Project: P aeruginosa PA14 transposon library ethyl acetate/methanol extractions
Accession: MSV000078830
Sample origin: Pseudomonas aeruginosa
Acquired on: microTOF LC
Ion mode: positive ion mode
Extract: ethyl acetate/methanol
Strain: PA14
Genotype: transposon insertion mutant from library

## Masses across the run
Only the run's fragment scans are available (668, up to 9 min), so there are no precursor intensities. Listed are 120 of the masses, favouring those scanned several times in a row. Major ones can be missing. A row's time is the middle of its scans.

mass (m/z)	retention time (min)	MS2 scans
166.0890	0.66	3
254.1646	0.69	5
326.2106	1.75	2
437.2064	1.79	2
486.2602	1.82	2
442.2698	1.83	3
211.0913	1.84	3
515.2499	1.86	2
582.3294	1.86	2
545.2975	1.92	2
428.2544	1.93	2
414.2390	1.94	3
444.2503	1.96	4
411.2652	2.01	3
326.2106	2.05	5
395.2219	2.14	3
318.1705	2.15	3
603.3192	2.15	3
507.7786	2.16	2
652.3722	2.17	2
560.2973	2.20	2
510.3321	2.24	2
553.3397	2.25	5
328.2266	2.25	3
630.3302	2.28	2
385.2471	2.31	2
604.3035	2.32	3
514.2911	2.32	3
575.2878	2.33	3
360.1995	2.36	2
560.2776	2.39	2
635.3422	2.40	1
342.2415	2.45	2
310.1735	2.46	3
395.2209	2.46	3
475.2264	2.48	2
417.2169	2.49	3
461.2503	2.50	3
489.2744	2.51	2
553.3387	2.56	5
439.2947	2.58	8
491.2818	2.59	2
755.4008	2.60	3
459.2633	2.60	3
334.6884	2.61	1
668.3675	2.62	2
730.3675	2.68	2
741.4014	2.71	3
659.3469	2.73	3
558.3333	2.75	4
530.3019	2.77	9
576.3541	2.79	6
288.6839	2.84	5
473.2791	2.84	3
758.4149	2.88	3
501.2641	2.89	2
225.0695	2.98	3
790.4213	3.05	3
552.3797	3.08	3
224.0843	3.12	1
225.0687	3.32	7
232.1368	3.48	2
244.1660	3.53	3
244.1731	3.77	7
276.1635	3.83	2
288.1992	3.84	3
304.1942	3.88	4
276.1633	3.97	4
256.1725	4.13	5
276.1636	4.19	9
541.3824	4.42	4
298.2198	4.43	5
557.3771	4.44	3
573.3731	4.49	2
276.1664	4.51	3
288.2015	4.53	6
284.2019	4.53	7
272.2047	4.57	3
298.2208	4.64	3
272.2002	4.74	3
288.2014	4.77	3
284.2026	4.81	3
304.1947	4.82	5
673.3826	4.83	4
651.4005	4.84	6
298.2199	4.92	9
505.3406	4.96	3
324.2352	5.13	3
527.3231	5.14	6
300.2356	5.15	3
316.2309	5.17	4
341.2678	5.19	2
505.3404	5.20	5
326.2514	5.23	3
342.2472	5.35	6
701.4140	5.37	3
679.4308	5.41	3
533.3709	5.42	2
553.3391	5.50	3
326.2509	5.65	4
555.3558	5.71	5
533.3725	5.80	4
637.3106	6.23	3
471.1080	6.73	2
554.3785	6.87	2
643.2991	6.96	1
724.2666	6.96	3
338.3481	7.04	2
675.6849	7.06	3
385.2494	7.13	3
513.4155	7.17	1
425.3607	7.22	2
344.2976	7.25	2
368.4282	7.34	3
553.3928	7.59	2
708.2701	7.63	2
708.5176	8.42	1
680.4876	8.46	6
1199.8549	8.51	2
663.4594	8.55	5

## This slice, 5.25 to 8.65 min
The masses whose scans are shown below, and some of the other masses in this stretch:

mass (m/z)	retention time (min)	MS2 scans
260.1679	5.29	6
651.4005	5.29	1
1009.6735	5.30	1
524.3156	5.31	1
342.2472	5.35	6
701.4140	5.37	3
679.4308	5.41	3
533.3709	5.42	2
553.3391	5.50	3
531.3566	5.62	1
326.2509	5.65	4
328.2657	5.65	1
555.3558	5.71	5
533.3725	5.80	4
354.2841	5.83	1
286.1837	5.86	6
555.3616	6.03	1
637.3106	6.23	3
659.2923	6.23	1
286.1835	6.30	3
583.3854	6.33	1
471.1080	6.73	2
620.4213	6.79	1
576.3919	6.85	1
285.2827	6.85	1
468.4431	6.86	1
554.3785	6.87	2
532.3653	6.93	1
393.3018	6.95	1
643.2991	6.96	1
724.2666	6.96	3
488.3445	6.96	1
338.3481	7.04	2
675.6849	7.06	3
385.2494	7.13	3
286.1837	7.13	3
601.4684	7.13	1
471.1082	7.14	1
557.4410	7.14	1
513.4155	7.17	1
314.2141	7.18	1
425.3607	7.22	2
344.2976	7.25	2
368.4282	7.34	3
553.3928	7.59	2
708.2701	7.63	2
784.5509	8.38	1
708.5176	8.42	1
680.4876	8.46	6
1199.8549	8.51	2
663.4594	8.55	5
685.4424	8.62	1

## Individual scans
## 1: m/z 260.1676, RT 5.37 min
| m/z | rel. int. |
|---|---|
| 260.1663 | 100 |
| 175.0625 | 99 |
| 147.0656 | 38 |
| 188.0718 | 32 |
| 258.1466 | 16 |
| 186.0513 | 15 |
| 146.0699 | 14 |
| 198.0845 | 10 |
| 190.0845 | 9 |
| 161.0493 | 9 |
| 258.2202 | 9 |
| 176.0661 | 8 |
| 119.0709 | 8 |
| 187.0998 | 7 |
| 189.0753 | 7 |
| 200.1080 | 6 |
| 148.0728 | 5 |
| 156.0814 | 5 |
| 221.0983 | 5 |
Tentatively 2-heptyl-3-hydroxy-4(1H)-Quinolone, CCCCCCCc1nc2ccccc2c(O)c1O (C16H21NO2, [M+H]+).
Possible structures for C16H21NO2 [M+H]+ (probability): 2-heptyl-3-hydroxy-4(1H)-Quinolone, CCCCCCCc1nc2ccccc2c(O)c1O: 0.67; none of these: 0.33
Fragment ions: 260.1663 = C16H22NO2+ precursor; 200.1080 = C13H14NO+ loss of C3H8O; 190.0845 = C11H12NO2+ loss of C5H10; 188.0718 = C11H10NO2+ loss of C5H12; 156.0814 = C11H10N+

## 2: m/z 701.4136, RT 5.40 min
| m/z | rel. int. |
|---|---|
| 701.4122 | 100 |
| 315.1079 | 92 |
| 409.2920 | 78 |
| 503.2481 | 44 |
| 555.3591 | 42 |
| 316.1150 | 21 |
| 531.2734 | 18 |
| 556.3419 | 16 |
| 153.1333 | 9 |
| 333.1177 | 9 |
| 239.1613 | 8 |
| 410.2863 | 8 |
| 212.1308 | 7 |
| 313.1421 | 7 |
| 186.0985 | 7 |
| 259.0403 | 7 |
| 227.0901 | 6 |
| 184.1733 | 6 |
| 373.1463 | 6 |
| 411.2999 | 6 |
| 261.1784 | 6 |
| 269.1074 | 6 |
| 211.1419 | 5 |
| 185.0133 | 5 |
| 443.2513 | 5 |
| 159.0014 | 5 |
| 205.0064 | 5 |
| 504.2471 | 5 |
[M+Na]+ of C34H62O13; a weak lead is CCCCCCCCCC(CC(=O)O)OC(=O)CC(CCCCCCC)OC1OC(C)C(O)C(O)C1OC1OC(C)C(O)C(O)C1O or something close to it.
Possible structures for C34H62O13 [M+Na]+ (probability): CCCCCCCCCC(CC(=O)O)OC(=O)CC(CCCCCCC)OC1OC(C)C(O)C(O)C1OC1OC(C)C(O)C(O)C1O: 0.38; none of these: 0.62
Fragment ions: 701.4122 = C34H62NaO13+ precursor; 531.2734 = C24H44NaO11+; 443.2513 = C19H39O11+; 411.2999 = C20H43O8+

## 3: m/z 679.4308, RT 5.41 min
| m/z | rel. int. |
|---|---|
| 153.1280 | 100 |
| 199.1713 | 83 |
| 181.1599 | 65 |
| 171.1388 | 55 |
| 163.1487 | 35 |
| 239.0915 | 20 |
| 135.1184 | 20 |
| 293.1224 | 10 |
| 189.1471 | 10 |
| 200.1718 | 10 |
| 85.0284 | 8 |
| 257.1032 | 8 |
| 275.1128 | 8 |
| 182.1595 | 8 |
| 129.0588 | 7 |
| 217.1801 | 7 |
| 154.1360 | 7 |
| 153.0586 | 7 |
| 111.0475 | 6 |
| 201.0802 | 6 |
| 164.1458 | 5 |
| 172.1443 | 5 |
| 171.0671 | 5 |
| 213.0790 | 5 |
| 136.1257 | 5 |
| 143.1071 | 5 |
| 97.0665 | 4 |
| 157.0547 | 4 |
Comes out with scan 2, and the two masses fit one molecule, C34H62O13, as [M+Na]+ there and [M+H]+ here. Without that clue: [M+H]+ of C34H62O13; a weak lead is CCCCCCCCCC(CC(=O)OC(CCCCCCC)CC(=O)O)OC1OC(C)C(O)C(O)C1OC1OC(C)C(O)C(O)C1O or something close to it.
Possible structures for C34H62O13 [M+H]+ (probability): CCCCCCCCCC(CC(=O)OC(CCCCCCC)CC(=O)O)OC1OC(C)C(O)C(O)C1OC1OC(C)C(O)C(O)C1O: 0.18; CCCCCCCCCC(CC(=O)O)OC(=O)CC(CCCCCCC)OC1OC(C)C(O)C(O)C1OC1OC(C)C(O)C(O)C1O: 0.14; none of these: 0.68
Fragment ions: 293.1224 = C12H21O8+; 275.1128 = C12H19O7+; 257.1032 = C12H17O6+; 239.0915 = C12H15O5+; 217.1801 = C12H25O3+; 199.1713 = C12H23O2+; 189.1471 = C10H21O3+; 181.1599 = C12H21O+; 171.1388 = C10H19O2+; 171.0671 = C8H11O4+; 163.1487 = C12H19+; 153.1280 = C10H17O+; 143.1071 = C8H15O2+; 135.1184 = C10H15+; 97.0665 = C6H9O+; 85.0284 = C4H5O2+

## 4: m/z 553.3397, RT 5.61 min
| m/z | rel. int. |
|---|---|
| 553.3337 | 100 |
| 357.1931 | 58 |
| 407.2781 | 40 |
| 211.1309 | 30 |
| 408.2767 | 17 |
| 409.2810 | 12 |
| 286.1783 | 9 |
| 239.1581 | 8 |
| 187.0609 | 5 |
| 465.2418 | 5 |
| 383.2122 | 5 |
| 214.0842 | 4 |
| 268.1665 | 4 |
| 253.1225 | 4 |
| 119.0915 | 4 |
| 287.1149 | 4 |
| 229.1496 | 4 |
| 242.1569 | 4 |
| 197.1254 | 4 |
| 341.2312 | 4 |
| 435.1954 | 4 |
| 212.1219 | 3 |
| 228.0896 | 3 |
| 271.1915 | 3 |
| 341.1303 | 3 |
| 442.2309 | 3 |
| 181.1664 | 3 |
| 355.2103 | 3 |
Likely formula C28H50O9 ([M+Na]+, ion C28H50NaO9+). Class: Fatty Acyls. A better scan would help confirm this.
Possible structures for C28H50O9 [M+Na]+ (probability): CCCCCCC=CCC(CC(=O)OC(CCCCCCC)CC(=O)O)OC1OC(C)C(O)C(O)C1O: 0.16; CCCCCCCC=CC(CC(=O)O)OC(=O)CC(CCCCCCC)OC1OC(C)C(O)C(O)C1O (in silico): 0.05; none of these: 0.79
Fragment ions: 553.3337 = C28H50NaO9+ precursor; 465.2418 = C23H38NaO8+ loss of C5H12O; 357.1931 = C18H29O7+; 287.1149 = C13H19O7+; 271.1915 = C15H27O4+; 187.0609 = C8H11O5+

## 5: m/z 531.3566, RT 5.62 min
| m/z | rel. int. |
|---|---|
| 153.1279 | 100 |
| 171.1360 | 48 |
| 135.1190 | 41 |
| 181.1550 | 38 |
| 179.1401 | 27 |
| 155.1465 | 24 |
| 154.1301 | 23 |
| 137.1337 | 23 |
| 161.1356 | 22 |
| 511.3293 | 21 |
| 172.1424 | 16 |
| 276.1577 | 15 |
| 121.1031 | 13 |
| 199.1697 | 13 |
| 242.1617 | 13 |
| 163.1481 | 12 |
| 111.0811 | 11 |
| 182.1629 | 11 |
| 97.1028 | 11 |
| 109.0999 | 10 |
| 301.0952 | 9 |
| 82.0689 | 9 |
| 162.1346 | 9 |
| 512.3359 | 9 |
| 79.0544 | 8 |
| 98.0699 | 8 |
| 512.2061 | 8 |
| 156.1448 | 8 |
Tentative composition C28H51O9+.

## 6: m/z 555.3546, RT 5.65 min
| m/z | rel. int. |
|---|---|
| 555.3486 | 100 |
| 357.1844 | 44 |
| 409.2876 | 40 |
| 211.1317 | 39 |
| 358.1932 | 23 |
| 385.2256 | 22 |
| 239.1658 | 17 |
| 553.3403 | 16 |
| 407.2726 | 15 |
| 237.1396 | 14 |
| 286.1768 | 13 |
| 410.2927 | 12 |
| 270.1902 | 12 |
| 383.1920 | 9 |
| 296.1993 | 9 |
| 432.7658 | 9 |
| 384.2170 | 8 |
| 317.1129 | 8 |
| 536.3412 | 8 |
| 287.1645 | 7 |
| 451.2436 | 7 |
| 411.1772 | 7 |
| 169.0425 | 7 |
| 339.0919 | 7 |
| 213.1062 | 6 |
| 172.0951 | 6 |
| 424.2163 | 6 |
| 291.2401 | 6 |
Likely formula C28H52O9 ([M+Na]+, ion C28H52NaO9+). A better scan would help confirm this.
Possible structures for C28H52O9 [M+Na]+ (probability): CCCCCCCCCC(CC(=O)O)OC(=O)CC(CCCCCCC)OC1OC(C)C(O)C(O)C1O: 0.30; CCCCCCCCCC(CC(=O)OC(CCCCCCC)CC(=O)O)OC1OC(C)C(O)C(O)C1O: 0.10; none of these: 0.60
Fragment ions: 555.3486 = C28H52NaO9+ precursor; 409.2876 = C22H42NaO5+; 407.2726 = C22H40NaO5+; 385.2256 = C20H33O7+; 357.1844 = C16H30NaO7+; 239.1658 = C14H23O3+

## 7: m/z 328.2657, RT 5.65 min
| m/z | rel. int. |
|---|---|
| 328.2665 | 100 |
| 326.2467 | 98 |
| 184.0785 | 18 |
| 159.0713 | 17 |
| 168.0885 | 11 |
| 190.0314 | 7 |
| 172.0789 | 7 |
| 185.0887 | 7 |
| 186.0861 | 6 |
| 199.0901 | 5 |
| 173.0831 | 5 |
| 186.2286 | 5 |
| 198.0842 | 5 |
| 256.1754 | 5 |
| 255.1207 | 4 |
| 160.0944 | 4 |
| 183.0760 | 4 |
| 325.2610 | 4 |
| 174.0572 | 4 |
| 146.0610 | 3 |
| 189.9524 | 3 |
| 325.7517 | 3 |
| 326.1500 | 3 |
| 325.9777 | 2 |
Tentative composition C22H34NO+. A better scan would help confirm this.

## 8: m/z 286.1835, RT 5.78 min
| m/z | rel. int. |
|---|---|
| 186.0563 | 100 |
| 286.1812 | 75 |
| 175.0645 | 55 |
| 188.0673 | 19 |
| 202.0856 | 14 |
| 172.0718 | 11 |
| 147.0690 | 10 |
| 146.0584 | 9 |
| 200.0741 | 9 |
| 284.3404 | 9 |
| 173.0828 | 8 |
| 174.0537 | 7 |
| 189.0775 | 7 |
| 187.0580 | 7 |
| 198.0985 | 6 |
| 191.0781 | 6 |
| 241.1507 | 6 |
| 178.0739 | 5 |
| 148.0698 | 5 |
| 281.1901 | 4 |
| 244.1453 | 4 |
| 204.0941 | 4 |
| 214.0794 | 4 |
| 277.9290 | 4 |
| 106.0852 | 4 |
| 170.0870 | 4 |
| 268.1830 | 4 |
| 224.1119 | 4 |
Likely formula C18H23NO2 ([M+H]+, ion C18H24NO2+). A better scan would help confirm this.
Possible structures for C18H23NO2 [M+H]+ (probability): 1-hydroxy-2-(non-1-en-1-yl)quinolin-4-one, CCCCCCCC=Cc1cc(=O)c2ccccc2n1O: 0.27; CCCCCCCC=Cc1[nH]c2ccccc2c(=O)c1O (in silico): 0.05; none of these: 0.68
Fragment ions: 286.1812 = C18H24NO2+ precursor; 202.0856 = C12H12NO2+ loss of C6H12; 186.0563 = C11H8NO2+; 174.0537 = C10H8NO2+; 146.0584 = C9H8NO+

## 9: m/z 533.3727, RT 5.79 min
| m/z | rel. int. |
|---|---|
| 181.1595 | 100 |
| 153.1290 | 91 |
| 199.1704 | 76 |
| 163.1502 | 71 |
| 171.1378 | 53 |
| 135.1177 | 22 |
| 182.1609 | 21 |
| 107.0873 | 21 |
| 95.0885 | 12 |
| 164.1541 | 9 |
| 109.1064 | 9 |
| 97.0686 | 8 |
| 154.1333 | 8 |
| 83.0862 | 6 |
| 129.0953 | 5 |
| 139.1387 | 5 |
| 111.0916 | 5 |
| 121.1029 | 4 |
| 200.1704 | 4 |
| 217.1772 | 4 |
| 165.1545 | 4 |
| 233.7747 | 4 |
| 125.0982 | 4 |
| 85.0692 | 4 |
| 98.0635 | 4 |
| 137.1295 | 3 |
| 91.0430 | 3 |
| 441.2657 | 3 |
[M+H]+ of C28H52O9; a weak lead is CCCCCCCCCC(CC(=O)OC(CCCCCCC)CC(=O)O)OC1OC(C)C(O)C(O)C1O or something close to it.
Possible structures for C28H52O9 [M+H]+ (probability): CCCCCCCCCC(CC(=O)OC(CCCCCCC)CC(=O)O)OC1OC(C)C(O)C(O)C1O: 0.26; CCCCCCCCCC(CC(=O)O)OC(=O)CC(CCCCCCC)OC1OC(C)C(O)C(O)C1O: 0.18; none of these: 0.56
Fragment ions: 199.1704 = C12H23O2+; 181.1595 = C12H21O+; 171.1378 = C10H19O2+; 153.1290 = C10H17O+; 135.1177 = C10H15+; 121.1029 = C9H13+; 107.0873 = C8H11+; 83.0862 = C6H11+

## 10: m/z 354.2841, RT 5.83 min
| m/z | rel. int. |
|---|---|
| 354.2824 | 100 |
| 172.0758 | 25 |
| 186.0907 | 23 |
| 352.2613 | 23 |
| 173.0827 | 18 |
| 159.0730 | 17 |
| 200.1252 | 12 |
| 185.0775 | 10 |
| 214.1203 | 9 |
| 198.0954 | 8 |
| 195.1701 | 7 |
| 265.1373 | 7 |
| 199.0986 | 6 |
Tentative composition C24H36NO+.

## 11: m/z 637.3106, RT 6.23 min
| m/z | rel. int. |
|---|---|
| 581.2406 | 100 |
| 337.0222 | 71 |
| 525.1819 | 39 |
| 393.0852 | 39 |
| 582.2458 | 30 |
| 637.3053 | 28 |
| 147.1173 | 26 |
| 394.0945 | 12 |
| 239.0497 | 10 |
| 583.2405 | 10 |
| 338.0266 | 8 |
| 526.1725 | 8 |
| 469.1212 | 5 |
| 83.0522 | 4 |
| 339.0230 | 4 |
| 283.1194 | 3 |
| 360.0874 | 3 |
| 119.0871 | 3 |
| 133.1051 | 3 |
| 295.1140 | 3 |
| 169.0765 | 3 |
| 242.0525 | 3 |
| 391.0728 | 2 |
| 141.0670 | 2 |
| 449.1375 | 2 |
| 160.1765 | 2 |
Tentative composition C33H51O8P2+.
Possible structures for C33H50O8P2 [M+H]+ (probability): CC(C)(C)c1ccc(OP2(=O)OCC3(CO2)COP(=O)(Oc2ccc(C(C)(C)C)cc2C(C)(C)C)OC3)c(C(C)(C)C)c1: 0.47; none of these: 0.53
Fragment ions: 637.3053 = C33H51O8P2+ precursor; 581.2406 = C29H43O8P2+ loss of C4H8; 525.1819 = C25H35O8P2+; 469.1212 = C21H27O8P2+; 393.0852 = C15H23O8P2+; 147.1173 = C11H15+

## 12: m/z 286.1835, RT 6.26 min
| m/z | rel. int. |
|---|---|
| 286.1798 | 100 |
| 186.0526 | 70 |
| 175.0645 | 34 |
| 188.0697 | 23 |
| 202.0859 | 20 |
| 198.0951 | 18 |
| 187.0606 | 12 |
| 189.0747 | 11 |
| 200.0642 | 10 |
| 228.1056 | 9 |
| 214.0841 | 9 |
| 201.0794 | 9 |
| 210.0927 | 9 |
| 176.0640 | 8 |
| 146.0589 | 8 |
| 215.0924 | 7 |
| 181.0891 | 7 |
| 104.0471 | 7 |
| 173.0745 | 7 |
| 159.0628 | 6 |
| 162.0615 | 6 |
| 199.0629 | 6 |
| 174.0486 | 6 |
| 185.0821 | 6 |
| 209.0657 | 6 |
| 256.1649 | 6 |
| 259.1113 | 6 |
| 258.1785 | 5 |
Tentative composition C18H24NO2+. A better scan would help confirm this.

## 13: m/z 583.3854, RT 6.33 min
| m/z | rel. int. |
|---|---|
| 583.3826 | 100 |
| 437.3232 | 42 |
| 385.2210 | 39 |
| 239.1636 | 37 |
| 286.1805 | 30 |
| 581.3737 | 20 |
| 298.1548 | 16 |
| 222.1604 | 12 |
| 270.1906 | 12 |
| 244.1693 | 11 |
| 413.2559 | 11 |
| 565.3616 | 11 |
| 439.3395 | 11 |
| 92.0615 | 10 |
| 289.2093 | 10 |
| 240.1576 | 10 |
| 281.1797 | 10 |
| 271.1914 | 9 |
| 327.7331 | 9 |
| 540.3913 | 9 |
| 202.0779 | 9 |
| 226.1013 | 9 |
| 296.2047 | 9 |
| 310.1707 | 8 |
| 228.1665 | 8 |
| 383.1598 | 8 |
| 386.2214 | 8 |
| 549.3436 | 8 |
Likely formula C30H56O9 ([M+Na]+, ion C30H56NaO9+). Class: Fatty Acyls. A better scan would help confirm this.
Possible structures for C30H56O9 [M+Na]+ (probability): CCCCCCCCCC(CC(=O)O)OC(=O)CC(CCCCCCCCC)OC1OC(C)C(O)C(O)C1O: 0.45; none of these: 0.55
Fragment ions: 583.3826 = C30H56NaO9+ precursor; 437.3232 = C24H46NaO5+; 413.2559 = C22H37O7+; 271.1914 = C15H27O4+

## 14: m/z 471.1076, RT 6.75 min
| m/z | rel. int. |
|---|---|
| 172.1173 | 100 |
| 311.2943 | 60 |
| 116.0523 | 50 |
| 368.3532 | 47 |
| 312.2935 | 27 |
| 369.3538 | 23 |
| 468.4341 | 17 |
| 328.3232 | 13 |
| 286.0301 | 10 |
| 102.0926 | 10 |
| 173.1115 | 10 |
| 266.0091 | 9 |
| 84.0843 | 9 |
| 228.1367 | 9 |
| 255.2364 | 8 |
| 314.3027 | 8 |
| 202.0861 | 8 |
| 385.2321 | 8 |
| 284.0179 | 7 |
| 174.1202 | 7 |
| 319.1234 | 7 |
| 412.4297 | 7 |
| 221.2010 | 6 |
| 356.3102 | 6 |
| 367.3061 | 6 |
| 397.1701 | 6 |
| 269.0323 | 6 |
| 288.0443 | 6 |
Composition C26H16N4NaO4+; not identified further. Another ion of the same compound would help confirm this. Much of the strong signal is not assigned to this ion.

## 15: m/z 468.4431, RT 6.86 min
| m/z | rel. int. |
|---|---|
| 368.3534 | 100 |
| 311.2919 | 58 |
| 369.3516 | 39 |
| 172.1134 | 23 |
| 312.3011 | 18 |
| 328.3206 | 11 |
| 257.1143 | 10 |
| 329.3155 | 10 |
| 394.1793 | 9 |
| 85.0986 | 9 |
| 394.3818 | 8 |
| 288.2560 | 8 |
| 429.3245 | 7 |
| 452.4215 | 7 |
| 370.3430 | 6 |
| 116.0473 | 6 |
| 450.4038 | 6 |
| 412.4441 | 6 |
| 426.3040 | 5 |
[M+H]+ of C29H57NO3; a weak lead is CCCCCCCCCCCCCCCCCC(=O)OCCN1C(C)(C)CC(O)CC1(C)C or something close to it.
Fragment ions: 369.3516 = C27H45+; 368.3534 = C23H46NO2+; 328.3206 = C20H42NO2+; 311.2919 = C20H39O2+; 288.2560 = C16H34NO3+

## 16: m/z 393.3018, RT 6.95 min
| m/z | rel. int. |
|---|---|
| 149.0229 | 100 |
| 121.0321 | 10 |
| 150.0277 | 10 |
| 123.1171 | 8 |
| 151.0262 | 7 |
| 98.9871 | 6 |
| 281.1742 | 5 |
Likely formula C22H42O4 ([M+Na]+, ion C22H42NaO4+).

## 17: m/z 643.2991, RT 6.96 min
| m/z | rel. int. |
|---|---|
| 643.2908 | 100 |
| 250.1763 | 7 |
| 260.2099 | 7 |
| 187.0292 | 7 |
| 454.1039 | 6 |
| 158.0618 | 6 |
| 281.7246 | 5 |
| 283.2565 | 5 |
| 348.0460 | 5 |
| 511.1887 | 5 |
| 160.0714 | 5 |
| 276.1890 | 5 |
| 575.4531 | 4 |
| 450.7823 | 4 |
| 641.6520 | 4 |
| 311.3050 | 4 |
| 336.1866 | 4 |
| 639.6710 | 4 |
Likely formula C33H50O7P2 ([M+Na]+, ion C33H50NaO7P2+). Another ion of the same compound would help confirm this.

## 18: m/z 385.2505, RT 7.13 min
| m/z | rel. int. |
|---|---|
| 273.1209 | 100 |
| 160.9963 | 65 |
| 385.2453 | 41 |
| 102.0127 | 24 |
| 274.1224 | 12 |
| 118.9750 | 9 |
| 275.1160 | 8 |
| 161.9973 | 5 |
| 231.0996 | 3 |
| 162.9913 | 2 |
Likely formula C19H36N4S2 ([M+H]+, ion C19H37N4S2+).
Possible structures for C19H36N4S2 [M+H]+ (probability): 6-(dioctylamino)-1H-1,3,5-triazine-2,4-dithione, CCCCCCCCN(CCCCCCCC)c1nc(=S)[nH]c(=S)[nH]1: 0.10; 6-[bis(2-ethylhexyl)amino]-1H-1,3,5-triazine-2,4-dithione, CCCCC(CC)CN(CC(CC)CCCC)c1nc(=S)[nH]c(=S)[nH]1: 0.06; none of these: 0.84
Fragment ions: 385.2453 = C19H37N4S2+ precursor; 273.1209 = C11H21N4S2+; 118.9750 = C2H3N2S2+

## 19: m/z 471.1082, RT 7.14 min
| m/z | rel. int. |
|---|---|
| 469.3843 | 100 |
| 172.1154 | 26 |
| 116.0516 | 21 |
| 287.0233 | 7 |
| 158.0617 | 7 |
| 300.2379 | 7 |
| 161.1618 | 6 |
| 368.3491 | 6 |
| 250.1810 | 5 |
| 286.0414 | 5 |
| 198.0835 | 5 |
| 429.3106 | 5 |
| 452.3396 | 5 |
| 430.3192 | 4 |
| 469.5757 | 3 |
Composition C26H16N4NaO4+; not identified further. Another ion of the same compound would help confirm this. Much of the strong signal is not assigned to this ion.

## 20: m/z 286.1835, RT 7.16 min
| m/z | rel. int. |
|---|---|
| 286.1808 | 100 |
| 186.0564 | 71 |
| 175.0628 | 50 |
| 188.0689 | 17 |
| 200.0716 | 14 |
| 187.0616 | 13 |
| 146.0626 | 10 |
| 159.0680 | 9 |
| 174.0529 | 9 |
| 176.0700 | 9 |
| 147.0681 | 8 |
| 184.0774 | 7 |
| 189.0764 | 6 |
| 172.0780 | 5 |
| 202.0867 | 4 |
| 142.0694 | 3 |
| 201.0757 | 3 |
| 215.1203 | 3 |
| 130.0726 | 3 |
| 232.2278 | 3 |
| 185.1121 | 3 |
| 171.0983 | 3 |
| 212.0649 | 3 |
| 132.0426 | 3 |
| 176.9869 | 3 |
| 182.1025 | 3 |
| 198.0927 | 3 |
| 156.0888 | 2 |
Probably not a sample metabolite as such: calcium adduct ion, CaC15H29NNa+.

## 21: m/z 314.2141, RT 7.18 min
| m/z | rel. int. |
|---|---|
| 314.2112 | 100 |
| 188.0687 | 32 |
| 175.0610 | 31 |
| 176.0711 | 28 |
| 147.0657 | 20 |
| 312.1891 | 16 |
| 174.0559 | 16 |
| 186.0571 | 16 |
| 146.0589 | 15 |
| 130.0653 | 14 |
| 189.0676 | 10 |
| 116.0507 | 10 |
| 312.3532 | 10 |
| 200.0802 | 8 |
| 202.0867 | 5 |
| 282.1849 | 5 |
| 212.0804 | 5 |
Likely formula C20H27NO2 ([M+H]+, ion C20H28NO2+).
Possible structures for C20H27NO2 [M+H]+ (probability): CCCCCCCCC=CCc1[nH]c2ccccc2c(=O)c1O (in silico): 0.15; 1-hydroxy-2-[(Z)-undec-4-enyl]quinolin-4-one, CCCCCCC=CCCCc1cc(=O)c2ccccc2n1O: 0.04; none of these: 0.81
Fragment ions: 314.2112 = C20H28NO2+ precursor; 282.1849 = C19H24NO+ loss of CH4O; 202.0867 = C12H12NO2+; 188.0687 = C11H10NO2+; 186.0571 = C11H8NO2+; 176.0711 = C10H10NO2+; 174.0559 = C10H8NO2+; 146.0589 = C9H8NO+; 130.0653 = C9H8N+; 116.0507 = C8H6N+

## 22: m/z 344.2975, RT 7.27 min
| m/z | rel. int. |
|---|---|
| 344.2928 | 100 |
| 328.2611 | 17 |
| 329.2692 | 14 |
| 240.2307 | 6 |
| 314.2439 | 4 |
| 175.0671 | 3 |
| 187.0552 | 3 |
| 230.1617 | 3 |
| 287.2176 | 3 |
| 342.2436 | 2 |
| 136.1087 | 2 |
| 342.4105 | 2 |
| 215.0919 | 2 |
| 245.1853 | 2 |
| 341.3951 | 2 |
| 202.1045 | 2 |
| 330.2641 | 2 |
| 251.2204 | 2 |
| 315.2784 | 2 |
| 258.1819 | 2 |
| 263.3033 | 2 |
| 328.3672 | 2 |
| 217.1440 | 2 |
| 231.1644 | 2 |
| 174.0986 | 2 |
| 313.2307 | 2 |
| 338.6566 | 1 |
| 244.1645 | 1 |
Tentative composition C23H38NO+. A better scan would help confirm this.

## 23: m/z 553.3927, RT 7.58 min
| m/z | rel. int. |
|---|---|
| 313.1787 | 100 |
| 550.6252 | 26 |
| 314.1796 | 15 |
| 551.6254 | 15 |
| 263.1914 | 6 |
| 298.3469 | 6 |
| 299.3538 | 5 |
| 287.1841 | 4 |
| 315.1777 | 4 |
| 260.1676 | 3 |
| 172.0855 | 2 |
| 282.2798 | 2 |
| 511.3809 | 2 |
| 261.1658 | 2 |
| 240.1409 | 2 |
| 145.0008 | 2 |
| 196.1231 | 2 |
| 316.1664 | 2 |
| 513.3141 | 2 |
Tentative composition C30H58NaO5S+. A better scan would help confirm this.
Possible structures for C30H58O5S [M+Na]+ (probability): Didodecyl 3,3'-sulphinylbispropionate, CCCCCCCCCCCCOC(=O)CC[S+]([O-])CCC(=O)OCCCCCCCCCCCC: 0.24; none of these: 0.76
Fragment ions: 313.1787 = C15H30NaO3S+

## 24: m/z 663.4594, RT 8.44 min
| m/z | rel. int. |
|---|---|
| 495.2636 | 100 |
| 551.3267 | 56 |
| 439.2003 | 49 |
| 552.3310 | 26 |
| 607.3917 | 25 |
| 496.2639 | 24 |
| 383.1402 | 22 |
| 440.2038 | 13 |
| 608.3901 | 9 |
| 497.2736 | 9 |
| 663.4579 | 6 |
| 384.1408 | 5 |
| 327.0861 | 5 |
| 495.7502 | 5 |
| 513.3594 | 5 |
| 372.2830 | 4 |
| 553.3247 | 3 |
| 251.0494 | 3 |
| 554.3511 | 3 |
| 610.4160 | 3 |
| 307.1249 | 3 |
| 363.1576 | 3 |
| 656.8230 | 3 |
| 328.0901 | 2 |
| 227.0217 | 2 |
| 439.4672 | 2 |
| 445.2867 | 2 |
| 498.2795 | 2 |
[M+H]+ of C42H63O4P, probably Tris(2,4-di-tert-butylphenyl)phosphate, CC(C)(C)c1ccc(OP(=O)(Oc2ccc(C(C)(C)C)cc2C(C)(C)C)Oc2ccc(C(C)(C)C)cc2C(C)(C)C)c(C(C)(C)C)c1.
Possible structures for C42H63O4P [M+H]+ (probability): Tris(2,4-di-tert-butylphenyl)phosphate, CC(C)(C)c1ccc(OP(=O)(Oc2ccc(C(C)(C)C)cc2C(C)(C)C)Oc2ccc(C(C)(C)C)cc2C(C)(C)C)c(C(C)(C)C)c1: 0.83; none of these: 0.17
Fragment ions: 663.4579 = C42H64O4P+ precursor; 607.3917 = C38H56O4P+ loss of C4H8; 551.3267 = C34H48O4P+; 495.2636 = C30H40O4P+; 439.2003 = C26H32O4P+; 383.1402 = C22H24O4P+

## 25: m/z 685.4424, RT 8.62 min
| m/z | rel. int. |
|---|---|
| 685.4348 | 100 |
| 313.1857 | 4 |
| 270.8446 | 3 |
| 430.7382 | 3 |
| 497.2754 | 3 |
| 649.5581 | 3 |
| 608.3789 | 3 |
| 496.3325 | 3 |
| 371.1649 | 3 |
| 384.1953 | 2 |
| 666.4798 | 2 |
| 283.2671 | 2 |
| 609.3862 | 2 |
Appears at about the same time as scan 24, and together they fit one molecule, C42H63O4P, as [M+H]+ there and [M+Na]+ here. The ion is then C42H63NaO4P+.

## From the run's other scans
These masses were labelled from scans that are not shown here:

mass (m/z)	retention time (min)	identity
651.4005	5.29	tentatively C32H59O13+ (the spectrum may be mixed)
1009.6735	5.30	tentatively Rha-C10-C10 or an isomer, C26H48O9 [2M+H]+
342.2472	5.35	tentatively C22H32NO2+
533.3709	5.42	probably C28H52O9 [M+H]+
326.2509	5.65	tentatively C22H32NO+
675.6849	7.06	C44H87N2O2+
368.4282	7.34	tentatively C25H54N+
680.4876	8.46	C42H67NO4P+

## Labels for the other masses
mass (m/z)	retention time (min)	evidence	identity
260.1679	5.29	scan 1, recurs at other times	tentatively 2-heptyl-3-hydroxy-4(1H)-Quinolone, C16H21NO2 [M+H]+ (perhaps background, or a peak's tail)
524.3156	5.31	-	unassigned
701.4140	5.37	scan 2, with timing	tentatively CCCCCCCCCC(CC(=O)O)OC(=O)CC(CCCCCCC)OC1OC(C)C(O)C(O)C1OC1OC(C)C(O)C(O)C1O or an isomer, C34H62O13 [M+Na]+, though it may just be [M+Na]+ of the molecule that gives 679.4308 (C34H62O13)
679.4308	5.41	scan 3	tentatively CCCCCCCCCC(CC(=O)OC(CCCCCCC)CC(=O)O)OC1OC(C)C(O)C(O)C1OC1OC(C)C(O)C(O)C1O or an isomer, C34H62O13 [M+H]+
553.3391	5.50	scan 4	probably C28H50O9 [M+Na]+
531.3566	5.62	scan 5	tentatively C28H51O9+
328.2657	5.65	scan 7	tentatively C22H34NO+
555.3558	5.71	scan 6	probably C28H52O9 [M+Na]+
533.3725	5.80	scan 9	tentatively CCCCCCCCCC(CC(=O)OC(CCCCCCC)CC(=O)O)OC1OC(C)C(O)C(O)C1O or an isomer, C28H52O9 [M+H]+
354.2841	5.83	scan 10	tentatively C24H36NO+
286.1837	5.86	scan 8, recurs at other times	probably C18H23NO2 [M+H]+ (perhaps background, or a peak's tail)
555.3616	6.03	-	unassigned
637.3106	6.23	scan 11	tentatively C33H51O8P2+
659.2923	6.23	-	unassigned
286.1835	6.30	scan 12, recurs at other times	tentatively C18H24NO2+ (perhaps background, or a peak's tail)
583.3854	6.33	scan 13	probably C30H56O9 [M+Na]+
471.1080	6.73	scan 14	probably C26H16N4NaO4+ (the spectrum may be mixed)
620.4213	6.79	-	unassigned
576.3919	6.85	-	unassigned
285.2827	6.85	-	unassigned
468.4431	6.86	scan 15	tentatively CCCCCCCCCCCCCCCCCC(=O)OCCN1C(C)(C)CC(O)CC1(C)C or an isomer, C29H57NO3 [M+H]+, usually a lab contaminant
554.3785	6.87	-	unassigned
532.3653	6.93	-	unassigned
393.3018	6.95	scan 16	probably C22H42O4 [M+Na]+
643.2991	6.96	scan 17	probably C33H50O7P2 [M+Na]+
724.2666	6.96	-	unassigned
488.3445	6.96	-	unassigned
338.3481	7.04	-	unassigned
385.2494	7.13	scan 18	probably C19H36N4S2 [M+H]+
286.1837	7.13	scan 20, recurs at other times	probably a calcium adduct ion (perhaps background, or a peak's tail)
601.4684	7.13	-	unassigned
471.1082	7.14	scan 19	probably C26H16N4NaO4+ (the spectrum may be mixed)
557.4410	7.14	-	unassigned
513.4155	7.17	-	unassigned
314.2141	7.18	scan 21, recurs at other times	probably C20H27NO2 [M+H]+ (perhaps background, or a peak's tail)
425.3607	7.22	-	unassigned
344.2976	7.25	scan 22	tentatively C23H38NO+
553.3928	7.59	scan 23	tentatively C30H58NaO5S+
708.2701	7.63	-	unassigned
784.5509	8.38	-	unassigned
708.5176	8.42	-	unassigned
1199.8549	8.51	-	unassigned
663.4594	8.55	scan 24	likely Tris(2,4-di-tert-butylphenyl)phosphate, C42H63O4P [M+H]+, usually a lab contaminant
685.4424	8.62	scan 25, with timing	probably [M+Na]+ of the molecule that gives 663.4594 (likely Tris(2,4-di-tert-butylphenyl)phosphate), usually a lab contaminant

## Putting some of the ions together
- At 8.55 min, 2 masses probably come from one molecule, likely Tris(2,4-di-tert-butylphenyl)phosphate (C42H63O4P), usually a lab contaminant: 663.4594 [M+H]+ and 685.4424 [M+Na]+.